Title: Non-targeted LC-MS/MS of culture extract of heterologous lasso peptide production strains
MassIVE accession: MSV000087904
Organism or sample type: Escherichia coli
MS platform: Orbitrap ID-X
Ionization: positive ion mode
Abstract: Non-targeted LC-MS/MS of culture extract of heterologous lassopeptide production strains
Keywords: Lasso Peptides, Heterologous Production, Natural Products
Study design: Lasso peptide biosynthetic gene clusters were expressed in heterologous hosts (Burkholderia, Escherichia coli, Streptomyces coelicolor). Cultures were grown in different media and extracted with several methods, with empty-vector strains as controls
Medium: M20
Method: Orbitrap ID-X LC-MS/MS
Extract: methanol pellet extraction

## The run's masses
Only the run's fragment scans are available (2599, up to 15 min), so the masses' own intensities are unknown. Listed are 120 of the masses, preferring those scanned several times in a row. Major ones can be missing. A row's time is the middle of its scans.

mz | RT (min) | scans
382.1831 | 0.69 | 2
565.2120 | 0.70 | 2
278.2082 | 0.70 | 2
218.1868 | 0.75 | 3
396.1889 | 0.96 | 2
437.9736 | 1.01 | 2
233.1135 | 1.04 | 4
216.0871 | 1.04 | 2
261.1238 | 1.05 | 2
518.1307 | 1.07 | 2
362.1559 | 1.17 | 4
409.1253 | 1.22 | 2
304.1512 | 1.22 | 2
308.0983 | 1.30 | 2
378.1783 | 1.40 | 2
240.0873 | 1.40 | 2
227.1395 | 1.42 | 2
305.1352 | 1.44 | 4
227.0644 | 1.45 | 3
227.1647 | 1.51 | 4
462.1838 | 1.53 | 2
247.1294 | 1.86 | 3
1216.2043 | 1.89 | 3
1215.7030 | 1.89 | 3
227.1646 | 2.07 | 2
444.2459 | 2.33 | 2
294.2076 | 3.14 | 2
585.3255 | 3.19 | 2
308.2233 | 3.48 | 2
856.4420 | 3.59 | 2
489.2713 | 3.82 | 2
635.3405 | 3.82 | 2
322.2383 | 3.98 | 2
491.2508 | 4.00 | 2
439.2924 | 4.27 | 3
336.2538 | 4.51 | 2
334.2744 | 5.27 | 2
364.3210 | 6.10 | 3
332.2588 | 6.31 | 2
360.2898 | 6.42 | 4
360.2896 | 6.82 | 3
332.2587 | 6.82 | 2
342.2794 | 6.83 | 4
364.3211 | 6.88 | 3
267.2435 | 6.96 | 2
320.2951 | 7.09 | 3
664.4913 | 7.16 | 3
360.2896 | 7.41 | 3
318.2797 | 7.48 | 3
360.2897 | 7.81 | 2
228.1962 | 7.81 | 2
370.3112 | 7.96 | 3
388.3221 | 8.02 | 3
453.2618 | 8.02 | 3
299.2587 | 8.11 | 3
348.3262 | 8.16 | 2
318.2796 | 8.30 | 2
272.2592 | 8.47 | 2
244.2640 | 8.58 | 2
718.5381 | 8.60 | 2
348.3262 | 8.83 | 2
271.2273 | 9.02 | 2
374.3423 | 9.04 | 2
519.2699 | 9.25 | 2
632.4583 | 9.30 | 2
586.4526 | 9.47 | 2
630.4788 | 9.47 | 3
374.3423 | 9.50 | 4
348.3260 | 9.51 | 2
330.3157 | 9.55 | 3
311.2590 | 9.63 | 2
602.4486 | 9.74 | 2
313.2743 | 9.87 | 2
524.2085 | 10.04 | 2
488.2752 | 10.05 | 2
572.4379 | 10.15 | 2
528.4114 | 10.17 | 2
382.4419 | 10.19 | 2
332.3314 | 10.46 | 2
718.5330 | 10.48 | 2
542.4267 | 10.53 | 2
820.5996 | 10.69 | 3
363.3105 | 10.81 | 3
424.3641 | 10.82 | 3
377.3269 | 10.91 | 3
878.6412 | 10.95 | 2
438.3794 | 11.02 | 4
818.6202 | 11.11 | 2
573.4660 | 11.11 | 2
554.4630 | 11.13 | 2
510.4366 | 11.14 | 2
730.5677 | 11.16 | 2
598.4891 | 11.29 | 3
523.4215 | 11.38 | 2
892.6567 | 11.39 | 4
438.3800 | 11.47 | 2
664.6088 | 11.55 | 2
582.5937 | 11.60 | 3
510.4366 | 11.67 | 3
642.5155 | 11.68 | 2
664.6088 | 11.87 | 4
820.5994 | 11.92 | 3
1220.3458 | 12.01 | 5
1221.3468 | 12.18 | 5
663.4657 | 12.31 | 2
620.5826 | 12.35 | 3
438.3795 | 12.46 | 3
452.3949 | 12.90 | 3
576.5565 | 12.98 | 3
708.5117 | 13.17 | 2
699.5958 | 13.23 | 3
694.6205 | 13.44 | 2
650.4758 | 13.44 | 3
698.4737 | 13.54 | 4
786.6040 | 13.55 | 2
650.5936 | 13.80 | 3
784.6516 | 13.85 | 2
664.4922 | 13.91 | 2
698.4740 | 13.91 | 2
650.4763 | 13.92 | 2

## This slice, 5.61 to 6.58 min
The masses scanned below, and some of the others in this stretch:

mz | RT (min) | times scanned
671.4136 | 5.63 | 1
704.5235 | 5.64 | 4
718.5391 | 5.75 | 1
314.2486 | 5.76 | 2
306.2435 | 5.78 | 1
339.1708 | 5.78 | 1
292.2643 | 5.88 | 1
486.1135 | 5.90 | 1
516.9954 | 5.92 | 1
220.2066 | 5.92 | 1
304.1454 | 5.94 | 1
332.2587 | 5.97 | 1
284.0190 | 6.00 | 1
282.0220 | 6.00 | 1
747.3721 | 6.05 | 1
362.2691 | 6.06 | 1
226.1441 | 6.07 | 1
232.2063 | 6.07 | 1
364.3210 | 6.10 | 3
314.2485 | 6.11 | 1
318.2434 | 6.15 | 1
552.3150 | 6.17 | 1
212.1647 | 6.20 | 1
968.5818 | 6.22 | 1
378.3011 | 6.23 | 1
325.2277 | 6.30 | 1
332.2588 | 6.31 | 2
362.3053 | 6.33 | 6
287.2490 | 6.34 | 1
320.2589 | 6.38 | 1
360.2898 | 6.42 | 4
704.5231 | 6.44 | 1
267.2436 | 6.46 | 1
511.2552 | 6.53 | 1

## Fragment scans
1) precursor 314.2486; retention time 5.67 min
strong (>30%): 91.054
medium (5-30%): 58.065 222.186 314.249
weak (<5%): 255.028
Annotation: Composition C21H32NO+; not identified further.
Fragment ions:
58.065 = C3H8N+
91.054 = C7H7+
314.249 = C21H32NO+ precursor

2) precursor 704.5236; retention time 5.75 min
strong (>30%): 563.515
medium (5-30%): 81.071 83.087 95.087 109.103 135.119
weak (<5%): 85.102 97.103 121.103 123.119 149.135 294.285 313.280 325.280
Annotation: Composition C38H75NO8P+; not identified further. Likely class: Glycerophospholipids.
Fragment ions:
563.515 = C33H72O4P+

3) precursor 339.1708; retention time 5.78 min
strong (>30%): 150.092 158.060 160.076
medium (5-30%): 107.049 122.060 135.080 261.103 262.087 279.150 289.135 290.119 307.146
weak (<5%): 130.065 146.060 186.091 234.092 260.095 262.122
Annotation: Likely formula C20H22N2O3 ([M+H]+, ion C20H23N2O3+).
Fragment ions:
107.049 = C7H7O+
122.060 = C7H8NO+
135.080 = C9H11O+
146.060 = C9H8NO+
150.092 = C9H12NO+
158.060 = C10H8NO+
160.076 = C10H10NO+
262.087 = C17H12NO2+
262.122 = C18H16NO+

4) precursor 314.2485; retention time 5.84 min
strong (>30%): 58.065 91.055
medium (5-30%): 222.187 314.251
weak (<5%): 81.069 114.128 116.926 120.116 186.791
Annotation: Composition C21H32NO+; not identified further.
Fragment ions:
58.065 = C3H8N+
91.055 = C7H7+
314.251 = C21H32NO+ precursor

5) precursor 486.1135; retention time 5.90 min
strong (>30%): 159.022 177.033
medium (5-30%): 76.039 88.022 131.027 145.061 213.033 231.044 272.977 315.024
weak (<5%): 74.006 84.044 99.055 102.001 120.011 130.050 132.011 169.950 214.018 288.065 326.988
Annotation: By mass alone: 145.061 C5H9N2O3+, 76.039 C2H6NO2+. No formula scored well. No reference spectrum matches.

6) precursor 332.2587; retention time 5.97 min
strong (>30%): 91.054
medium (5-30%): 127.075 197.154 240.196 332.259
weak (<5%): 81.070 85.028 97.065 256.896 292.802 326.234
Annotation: Composition C21H34NO2+; not identified further.
Fragment ions:
91.054 = C7H7+
127.075 = C7H11O2+
197.154 = C12H21O2+
240.196 = C14H26NO2+
332.259 = C21H34NO2+ precursor

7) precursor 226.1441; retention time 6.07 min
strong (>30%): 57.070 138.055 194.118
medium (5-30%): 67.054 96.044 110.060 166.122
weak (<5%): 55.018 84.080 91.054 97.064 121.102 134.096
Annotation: Likely formula C12H19NO3 ([M+H]+, ion C12H20NO3+).
Fragment ions:
57.070 = C4H9+
67.054 = C5H7+
96.044 = C5H6NO+
110.060 = C6H8NO+
138.055 = C7H8NO2+
166.122 = C10H16NO+
194.118 = C11H16NO2+

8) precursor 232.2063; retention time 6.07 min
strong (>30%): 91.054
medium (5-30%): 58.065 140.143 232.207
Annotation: Composition C16H26N+; not identified further.
Fragment ions:
58.065 = C3H8N+
91.054 = C7H7+
140.143 = C9H18N+
232.207 = C16H26N+ precursor

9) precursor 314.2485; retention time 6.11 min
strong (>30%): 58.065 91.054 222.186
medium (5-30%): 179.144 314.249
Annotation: Composition C21H32NO+; not identified further.
Fragment ions:
58.065 = C3H8N+
91.054 = C7H7+
222.186 = C14H24NO+
314.249 = C21H32NO+ precursor

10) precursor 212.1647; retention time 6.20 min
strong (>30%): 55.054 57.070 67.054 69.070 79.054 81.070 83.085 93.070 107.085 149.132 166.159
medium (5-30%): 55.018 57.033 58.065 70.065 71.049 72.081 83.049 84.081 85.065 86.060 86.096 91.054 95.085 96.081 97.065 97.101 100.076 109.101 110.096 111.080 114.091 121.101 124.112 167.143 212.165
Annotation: Level 3: related to the [M+H]+ ion of Azacyclotridecan-2-one, O=C1CCCCCCCCCCCN1, with +O -H2 (+13.9793 Da). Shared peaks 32, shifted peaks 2. So [M+H]+ of C12H21NO2. Suggests CH2 oxidized to a carbonyl. The scaffold is a hypothesis.
Fragment ions:
55.018 = C3H3O+
55.054 = C4H7+
57.070 = C4H9+
58.065 = C3H8N+
67.054 = C5H7+
69.070 = C5H9+
70.065 = C4H8N+
71.049 = C4H7O+
72.081 = C4H10N+
79.054 = C6H7+
81.070 = C6H9+
83.049 = C5H7O+
83.085 = C6H11+
84.081 = C5H10N+
85.065 = C5H9O+
86.060 = C4H8NO+
86.096 = C5H12N+
91.054 = C7H7+
93.070 = C7H9+
95.085 = C7H11+
96.081 = C6H10N+
97.065 = C6H9O+
97.101 = C7H13+
100.076 = C5H10NO+
107.085 = C8H11+
109.101 = C8H13+
110.096 = C7H12N+
111.080 = C7H11O+
114.091 = C6H12NO+
121.101 = C9H13+
124.112 = C8H14N+
212.165 = C12H22NO2+ precursor

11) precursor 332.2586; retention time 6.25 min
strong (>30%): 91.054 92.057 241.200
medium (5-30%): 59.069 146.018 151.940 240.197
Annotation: Composition C21H34NO2+; not identified further.
Fragment ions:
91.054 = C7H7+

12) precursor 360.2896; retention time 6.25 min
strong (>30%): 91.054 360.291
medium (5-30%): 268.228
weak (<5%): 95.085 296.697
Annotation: Composition C23H38NO2+; not identified further.
Fragment ions:
91.054 = C7H7+
95.085 = C7H11+
360.291 = C23H38NO2+ precursor

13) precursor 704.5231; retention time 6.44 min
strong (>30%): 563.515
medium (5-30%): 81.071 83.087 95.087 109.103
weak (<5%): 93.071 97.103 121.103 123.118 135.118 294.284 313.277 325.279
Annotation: Composition C38H75NO8P+; not identified further.
Fragment ions:
563.515 = C33H72O4P+

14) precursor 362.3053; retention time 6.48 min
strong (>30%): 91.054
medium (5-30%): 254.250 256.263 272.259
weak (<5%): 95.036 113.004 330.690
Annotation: Composition C23H40NO2+; not identified further.
Chance of each structure for C23H40NO2 [M]+:
25% C[N+](C)(CCCCCCCCCCCCCC(=O)O)Cc1ccccc1
75% something else
Fragment ions:
91.054 = C7H7+
256.263 = C16H34NO+
272.259 = C16H34NO2+

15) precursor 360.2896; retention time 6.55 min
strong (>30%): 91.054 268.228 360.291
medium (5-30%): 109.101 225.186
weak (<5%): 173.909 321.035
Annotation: Composition C23H38NO2+; not identified further. Likely class: Benzene and substituted derivatives.
Fragment ions:
91.054 = C7H7+
109.101 = C8H13+
360.291 = C23H38NO2+ precursor

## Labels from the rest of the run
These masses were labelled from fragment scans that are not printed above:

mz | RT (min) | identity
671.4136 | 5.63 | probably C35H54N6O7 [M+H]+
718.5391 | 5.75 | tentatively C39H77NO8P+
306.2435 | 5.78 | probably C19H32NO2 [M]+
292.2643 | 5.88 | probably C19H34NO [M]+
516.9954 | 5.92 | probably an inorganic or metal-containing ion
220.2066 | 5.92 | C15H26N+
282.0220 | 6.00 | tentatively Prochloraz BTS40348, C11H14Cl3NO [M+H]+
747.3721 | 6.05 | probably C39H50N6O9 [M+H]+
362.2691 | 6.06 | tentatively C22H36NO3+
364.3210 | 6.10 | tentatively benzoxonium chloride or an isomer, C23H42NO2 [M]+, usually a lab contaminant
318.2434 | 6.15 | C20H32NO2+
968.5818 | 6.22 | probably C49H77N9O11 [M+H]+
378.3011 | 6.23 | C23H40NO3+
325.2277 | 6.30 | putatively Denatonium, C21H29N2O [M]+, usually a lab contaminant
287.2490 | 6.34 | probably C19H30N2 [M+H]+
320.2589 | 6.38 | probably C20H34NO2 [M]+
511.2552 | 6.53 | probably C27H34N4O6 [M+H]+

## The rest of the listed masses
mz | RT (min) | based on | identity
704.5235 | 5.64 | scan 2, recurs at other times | C38H75NO8P+ (perhaps background, or a peak's tail)
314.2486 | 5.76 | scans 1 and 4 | C21H32NO+
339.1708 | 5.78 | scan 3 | probably C20H22N2O3 [M+H]+
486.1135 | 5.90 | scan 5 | unknown
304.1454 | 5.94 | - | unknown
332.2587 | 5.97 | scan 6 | C21H34NO2+
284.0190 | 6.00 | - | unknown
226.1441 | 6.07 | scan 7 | probably C12H19NO3 [M+H]+
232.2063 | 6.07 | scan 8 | C16H26N+
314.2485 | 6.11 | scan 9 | C21H32NO+
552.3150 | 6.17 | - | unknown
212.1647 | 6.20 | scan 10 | probably C12H21NO2 [M+H]+
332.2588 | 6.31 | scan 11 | C21H34NO2+
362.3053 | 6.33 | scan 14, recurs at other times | C23H40NO2+ (perhaps background, or a peak's tail)
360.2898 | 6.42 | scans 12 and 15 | C23H38NO2+
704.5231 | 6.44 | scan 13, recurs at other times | C38H75NO8P+ (perhaps background, or a peak's tail)
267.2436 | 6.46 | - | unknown